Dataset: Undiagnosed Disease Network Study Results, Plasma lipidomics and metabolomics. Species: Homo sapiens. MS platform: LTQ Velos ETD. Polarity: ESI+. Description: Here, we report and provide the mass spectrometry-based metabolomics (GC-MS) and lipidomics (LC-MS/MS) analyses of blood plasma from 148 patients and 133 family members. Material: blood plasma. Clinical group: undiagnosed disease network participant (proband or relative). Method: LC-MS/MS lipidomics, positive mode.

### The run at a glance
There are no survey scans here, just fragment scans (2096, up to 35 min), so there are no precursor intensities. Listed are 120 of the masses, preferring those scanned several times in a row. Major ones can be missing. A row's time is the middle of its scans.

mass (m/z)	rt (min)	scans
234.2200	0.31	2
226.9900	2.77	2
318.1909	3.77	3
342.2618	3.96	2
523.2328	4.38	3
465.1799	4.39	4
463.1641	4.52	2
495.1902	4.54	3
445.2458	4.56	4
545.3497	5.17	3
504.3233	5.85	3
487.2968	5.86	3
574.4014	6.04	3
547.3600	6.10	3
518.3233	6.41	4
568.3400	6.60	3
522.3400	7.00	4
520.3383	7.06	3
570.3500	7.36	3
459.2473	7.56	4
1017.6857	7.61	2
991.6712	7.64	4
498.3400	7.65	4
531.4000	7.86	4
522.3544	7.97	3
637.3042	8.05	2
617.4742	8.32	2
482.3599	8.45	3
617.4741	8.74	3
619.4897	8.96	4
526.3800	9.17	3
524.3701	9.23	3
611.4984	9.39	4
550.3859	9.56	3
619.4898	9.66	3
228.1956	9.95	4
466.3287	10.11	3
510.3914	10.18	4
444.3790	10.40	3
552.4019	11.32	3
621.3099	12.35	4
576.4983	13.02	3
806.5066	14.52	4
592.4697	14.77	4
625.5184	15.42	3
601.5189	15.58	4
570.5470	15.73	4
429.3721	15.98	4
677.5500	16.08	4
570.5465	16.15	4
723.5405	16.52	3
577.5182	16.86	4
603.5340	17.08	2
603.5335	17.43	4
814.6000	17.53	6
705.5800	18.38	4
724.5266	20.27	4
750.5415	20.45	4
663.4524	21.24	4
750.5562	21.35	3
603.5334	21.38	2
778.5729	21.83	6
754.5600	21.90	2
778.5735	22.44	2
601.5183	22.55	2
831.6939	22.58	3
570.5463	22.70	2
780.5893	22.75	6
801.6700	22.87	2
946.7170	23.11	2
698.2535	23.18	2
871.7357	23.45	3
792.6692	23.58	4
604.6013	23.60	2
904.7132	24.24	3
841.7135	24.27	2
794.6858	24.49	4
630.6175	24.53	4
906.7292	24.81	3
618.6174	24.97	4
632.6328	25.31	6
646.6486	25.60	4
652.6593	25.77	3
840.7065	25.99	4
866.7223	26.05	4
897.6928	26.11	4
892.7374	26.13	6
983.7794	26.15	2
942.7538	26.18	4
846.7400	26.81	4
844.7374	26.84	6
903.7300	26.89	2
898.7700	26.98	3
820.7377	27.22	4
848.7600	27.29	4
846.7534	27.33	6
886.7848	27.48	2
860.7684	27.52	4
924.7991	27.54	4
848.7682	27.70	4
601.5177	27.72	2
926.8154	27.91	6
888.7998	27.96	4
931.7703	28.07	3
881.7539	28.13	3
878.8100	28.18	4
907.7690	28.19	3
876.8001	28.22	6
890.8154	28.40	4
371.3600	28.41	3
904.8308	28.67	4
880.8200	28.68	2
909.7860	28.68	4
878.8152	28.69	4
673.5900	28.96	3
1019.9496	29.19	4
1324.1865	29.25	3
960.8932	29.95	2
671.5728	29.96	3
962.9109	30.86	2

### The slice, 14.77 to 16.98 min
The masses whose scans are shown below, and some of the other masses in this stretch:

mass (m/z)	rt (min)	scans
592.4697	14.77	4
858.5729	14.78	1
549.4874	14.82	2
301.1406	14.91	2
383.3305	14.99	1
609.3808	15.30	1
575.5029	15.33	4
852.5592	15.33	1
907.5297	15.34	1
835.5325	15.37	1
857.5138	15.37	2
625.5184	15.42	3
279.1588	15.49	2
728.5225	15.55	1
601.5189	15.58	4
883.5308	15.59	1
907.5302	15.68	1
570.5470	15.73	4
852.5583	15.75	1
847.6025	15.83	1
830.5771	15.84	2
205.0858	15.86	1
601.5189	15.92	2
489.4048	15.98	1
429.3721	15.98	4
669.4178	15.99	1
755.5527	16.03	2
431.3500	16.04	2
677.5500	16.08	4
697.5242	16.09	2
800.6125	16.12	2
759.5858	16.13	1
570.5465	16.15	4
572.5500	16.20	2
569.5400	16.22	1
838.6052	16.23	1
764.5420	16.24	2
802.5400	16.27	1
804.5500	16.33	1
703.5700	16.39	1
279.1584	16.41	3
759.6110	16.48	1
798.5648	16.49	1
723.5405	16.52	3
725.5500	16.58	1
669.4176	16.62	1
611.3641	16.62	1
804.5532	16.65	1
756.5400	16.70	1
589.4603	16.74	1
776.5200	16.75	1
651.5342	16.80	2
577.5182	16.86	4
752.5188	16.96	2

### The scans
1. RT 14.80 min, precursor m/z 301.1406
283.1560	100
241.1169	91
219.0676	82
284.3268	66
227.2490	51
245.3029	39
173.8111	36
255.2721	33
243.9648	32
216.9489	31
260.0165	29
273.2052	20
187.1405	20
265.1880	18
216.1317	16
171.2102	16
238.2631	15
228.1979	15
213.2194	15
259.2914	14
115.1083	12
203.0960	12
The ion is C16H22NaO4+. Another ion of the same compound would help confirm this. Much of the strong signal is not assigned to this ion.

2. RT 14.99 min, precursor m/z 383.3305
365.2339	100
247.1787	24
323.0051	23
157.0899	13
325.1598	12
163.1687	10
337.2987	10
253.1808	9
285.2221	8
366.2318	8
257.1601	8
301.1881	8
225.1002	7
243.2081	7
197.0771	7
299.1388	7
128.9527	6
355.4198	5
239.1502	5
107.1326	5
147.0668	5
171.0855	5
Ion formula probably C27H43O+. A better scan would help confirm this. Much of the strong signal is not assigned to this ion.

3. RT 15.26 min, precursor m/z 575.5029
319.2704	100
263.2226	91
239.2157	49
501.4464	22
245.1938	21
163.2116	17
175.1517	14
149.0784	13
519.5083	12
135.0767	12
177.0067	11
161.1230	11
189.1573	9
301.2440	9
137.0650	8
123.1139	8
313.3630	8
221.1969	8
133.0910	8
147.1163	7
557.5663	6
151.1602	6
The ion is C37H67O4+. A better scan would help confirm this.

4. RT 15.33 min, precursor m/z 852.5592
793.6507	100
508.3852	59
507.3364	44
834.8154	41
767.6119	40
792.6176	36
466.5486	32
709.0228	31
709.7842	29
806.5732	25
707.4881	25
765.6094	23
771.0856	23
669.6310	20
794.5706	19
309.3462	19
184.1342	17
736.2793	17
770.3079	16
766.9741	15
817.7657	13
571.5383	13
Ion formula probably C43H83NO13P+. Another ion of the same compound would help confirm this. Much of the strong signal is not assigned to this ion.

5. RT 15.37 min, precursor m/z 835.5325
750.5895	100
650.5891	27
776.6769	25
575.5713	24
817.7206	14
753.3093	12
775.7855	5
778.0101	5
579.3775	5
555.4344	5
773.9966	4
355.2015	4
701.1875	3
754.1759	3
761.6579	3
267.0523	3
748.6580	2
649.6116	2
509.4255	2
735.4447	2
Ion formula probably C43H80O13P+. Another ion of the same compound would help confirm this. Much of the strong signal is not assigned to this ion.

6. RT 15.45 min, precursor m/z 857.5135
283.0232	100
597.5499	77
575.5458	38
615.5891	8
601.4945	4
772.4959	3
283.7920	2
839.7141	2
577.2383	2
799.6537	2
Likely formula C43H79O13P ([M+Na]+, ion C43H79NaO13P+). Class: Glycerophospholipids. A better scan would help confirm this.

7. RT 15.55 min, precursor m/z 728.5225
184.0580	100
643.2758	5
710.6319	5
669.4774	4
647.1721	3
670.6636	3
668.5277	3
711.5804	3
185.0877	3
Ion formula probably C40H75NO8P+. A better scan would help confirm this.

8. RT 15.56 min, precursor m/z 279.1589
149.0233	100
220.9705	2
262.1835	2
Likely formula C16H22O4 ([M+H]+, ion C16H23O4+). Class: Benzene and substituted derivatives.
Peak assignments: 149.0233: C8H5O3+

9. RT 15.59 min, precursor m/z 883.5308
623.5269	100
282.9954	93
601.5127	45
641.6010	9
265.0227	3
Ion formula probably C47H80O13P+. A better scan would help confirm this.

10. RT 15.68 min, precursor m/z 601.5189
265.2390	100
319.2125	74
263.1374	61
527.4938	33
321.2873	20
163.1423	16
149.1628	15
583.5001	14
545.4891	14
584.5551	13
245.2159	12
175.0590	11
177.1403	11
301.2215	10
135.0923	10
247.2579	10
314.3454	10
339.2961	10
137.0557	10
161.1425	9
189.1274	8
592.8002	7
Ion formula probably C39H69O4+. A better scan would help confirm this. Much of the strong signal is not assigned to this ion.

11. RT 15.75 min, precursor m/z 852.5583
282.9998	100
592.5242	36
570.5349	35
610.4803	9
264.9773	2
Ion formula probably C48H79NNaO10+. Another ion of the same compound would help confirm this.
Peak assignments: 610.4803: C37H65NNaO4+

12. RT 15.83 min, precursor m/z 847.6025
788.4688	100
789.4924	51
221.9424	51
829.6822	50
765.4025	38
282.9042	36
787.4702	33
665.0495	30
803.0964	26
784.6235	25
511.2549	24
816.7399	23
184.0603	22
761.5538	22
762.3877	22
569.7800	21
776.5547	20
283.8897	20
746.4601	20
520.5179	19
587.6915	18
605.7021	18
Ion formula probably C48H83N2O10+. A better scan would help confirm this. Much of the strong signal is not assigned to this ion.

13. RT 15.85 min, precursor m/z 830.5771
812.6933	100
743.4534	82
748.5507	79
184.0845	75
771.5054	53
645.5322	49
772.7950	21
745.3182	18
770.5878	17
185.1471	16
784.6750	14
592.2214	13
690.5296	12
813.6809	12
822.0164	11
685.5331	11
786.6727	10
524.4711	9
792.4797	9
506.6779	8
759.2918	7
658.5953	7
Ion formula probably C48H80NO10+. Another ion of the same compound would help confirm this.

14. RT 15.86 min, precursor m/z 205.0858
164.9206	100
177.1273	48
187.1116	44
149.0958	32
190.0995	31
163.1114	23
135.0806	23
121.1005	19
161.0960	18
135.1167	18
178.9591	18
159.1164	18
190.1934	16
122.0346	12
Ion formula probably C12H13O3+. A better scan would help confirm this.

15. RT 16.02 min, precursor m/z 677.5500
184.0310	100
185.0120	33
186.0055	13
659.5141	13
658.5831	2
Reads as inorganic or metal-containing ion. A better scan would help confirm this.

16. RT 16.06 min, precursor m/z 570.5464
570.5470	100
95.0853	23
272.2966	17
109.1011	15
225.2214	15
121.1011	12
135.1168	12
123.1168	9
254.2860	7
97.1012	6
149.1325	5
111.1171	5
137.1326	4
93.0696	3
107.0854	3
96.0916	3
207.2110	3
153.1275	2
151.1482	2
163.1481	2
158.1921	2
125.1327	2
By mass alone: 163.1481 C12H19+, 153.1275 C10H17O+, 151.1482 C11H19+, 149.1325 C11H17+, 137.1326 C10H17+, 135.1168 C10H15+, 125.1327 C9H17+, 123.1168 C9H15+, 121.1011 C9H13+, 111.1171 C8H15+, 109.1011 C8H13+, 107.0854 C8H11+, 97.1012 C7H13+, 95.0853 C7H11+, 93.0696 C7H9+.

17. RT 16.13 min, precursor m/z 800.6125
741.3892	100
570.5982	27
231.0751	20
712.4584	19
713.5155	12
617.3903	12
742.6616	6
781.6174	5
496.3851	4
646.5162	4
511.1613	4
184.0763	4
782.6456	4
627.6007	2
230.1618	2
Ion formula probably C45H87NO8P+. A better scan would help confirm this. Much of the strong signal is not assigned to this ion.

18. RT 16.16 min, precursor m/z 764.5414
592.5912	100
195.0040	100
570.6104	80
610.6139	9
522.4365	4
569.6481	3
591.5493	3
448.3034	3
Ion formula probably C40H79NO10P+. A better scan would help confirm this.

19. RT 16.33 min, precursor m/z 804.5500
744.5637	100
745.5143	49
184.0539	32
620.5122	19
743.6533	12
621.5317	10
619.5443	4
Ion formula probably C44H80NNaO8P+.
Peak assignments: 620.5122: C36H72NNaO3P+

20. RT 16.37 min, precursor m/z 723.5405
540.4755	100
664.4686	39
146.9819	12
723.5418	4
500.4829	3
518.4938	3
Tentatively the lipid SM 34:2;O2 (C39H77N2O6P, [M+Na]+).
Peak assignments: 146.9819: C2H5NaO4P+ | 664.4686: C36H68NNaO6P+ (loss of C3H9N) | 723.5418: C39H77N2NaO6P+ precursor

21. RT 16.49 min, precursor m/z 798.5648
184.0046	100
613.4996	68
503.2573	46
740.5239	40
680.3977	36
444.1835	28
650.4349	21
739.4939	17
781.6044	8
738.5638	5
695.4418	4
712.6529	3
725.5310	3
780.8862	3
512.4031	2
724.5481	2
Ion formula probably C44H81NO9P+. A better scan would help confirm this.

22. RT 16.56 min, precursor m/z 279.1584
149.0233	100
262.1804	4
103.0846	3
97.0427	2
Likely formula C16H22O4 ([M+H]+, ion C16H23O4+). Class: Benzene and substituted derivatives.
Peak assignments: 149.0233: C8H5O3+
Possible structures for C16H22O4 [M+H]+ (probability): Diisobutyl phthalate, CC(C)COC(=O)c1ccccc1C(=O)OCC(C)C: 0.10 | Dibutyl phthalate, CCCCOC(=O)c1ccccc1C(=O)OCCCC: 0.09 | Octyl hydrogen phthalate, CCCCCCCCOC(=O)c1ccccc1C(=O)O: 0.08 | something else: 0.73

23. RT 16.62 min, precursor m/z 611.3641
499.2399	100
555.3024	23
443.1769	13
Ion formula probably C40H52O3P+. Class: Benzene and substituted derivatives.
Peak assignments: 443.1769: C28H28O3P+ | 499.2399: C32H36O3P+ | 555.3024: C36H44O3P+ (loss of C4H8)
Possible structures for C40H51O3P [M+H]+ (probability): CC(C)(C)c1ccc(OP(Oc2ccc(-c3ccccc3)cc2)Oc2ccc(C(C)(C)C)cc2C(C)(C)C)c(C(C)(C)C)c1 (in silico): 0.10 | something else: 0.90

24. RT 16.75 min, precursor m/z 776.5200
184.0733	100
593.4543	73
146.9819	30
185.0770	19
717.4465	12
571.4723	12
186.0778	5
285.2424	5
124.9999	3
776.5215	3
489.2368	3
The ion is C42H76NNaO8P+.
Peak assignments: 146.9819: C2H5NaO4P+ | 285.2424: C17H33O3+ | 571.4723: C37H63O4+ | 717.4465: C39H67NaO8P+ (loss of C3H9N) | 776.5215: C42H76NNaO8P+ precursor

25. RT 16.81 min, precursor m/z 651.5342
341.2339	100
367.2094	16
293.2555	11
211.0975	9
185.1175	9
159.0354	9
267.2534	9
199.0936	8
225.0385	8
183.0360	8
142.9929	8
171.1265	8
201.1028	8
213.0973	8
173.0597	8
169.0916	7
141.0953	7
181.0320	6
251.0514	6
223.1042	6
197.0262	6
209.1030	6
The ion is C43H71O4+. A better scan would help confirm this. Much of the strong signal is not assigned to this ion.

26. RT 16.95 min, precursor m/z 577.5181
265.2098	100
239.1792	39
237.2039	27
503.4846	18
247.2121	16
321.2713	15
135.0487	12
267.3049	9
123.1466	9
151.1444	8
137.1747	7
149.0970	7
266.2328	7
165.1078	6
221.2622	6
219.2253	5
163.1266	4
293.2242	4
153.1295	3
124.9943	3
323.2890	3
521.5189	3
Ion formula probably C37H69O4+.

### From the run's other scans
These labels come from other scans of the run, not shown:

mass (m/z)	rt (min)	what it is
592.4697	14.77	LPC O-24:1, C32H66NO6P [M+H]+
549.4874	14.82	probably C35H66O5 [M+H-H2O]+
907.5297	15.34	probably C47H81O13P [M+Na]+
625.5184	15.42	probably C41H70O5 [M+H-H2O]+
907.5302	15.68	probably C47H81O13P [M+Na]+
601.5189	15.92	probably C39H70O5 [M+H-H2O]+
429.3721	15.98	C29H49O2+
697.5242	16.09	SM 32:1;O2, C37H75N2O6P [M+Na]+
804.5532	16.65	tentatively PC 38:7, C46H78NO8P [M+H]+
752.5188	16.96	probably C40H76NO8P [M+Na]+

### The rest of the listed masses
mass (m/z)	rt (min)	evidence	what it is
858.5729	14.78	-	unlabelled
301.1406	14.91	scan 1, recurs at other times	probably C16H22NaO4+ (the spectrum may be mixed) (perhaps background, or a peak's tail)
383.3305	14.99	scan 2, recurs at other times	tentatively C27H43O+ (the spectrum may be mixed) (perhaps background, or a peak's tail)
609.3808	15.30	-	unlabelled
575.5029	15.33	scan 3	probably C37H67O4+
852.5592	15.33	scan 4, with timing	probably [M+NH4]+ of the molecule that gives 857.5138 (C43H79O13P)
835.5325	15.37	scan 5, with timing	probably [M+H]+ of the molecule that gives 857.5138 (C43H79O13P)
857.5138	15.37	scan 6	probably C43H79O13P [M+Na]+
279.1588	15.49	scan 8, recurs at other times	probably C16H22O4 [M+H]+ (perhaps background, or a peak's tail)
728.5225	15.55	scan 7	tentatively C40H75NO8P+
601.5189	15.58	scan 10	tentatively C39H69O4+ (the spectrum may be mixed)
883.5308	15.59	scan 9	tentatively C47H80O13P+
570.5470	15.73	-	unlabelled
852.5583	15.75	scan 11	tentatively C48H79NNaO10+
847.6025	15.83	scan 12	tentatively C48H83N2O10+ (the spectrum may be mixed)
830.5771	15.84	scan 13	tentatively C48H80NO10+
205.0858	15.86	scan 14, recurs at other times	tentatively C12H13O3+ (perhaps background, or a peak's tail)
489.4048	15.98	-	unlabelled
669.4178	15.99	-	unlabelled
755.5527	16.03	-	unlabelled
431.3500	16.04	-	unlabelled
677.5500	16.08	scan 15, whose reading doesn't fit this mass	unlabelled
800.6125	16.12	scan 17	tentatively C45H87NO8P+ (the spectrum may be mixed)
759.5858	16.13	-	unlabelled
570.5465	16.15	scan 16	unlabelled
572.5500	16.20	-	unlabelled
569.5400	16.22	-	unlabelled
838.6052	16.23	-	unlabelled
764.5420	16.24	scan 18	tentatively C40H79NO10P+
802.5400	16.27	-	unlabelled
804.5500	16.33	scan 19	tentatively C44H80NNaO8P+
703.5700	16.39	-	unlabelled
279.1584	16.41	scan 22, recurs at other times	probably C16H22O4 [M+H]+ (perhaps background, or a peak's tail)
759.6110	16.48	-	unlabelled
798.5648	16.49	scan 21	tentatively C44H81NO9P+
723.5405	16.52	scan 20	tentatively SM 34:2;O2, C39H77N2O6P [M+Na]+
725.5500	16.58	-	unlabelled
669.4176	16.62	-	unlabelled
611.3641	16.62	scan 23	tentatively C40H52O3P+
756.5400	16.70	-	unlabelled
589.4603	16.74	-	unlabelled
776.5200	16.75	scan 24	C42H76NNaO8P+
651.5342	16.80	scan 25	probably C43H71O4+ (the spectrum may be mixed)
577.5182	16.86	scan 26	tentatively C37H69O4+

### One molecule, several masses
- At 15.37 min, 3 masses probably come from one molecule, C43H79O13P: 857.5138 [M+Na]+, 835.5325 [M+H]+ and 852.5592 [M+NH4]+.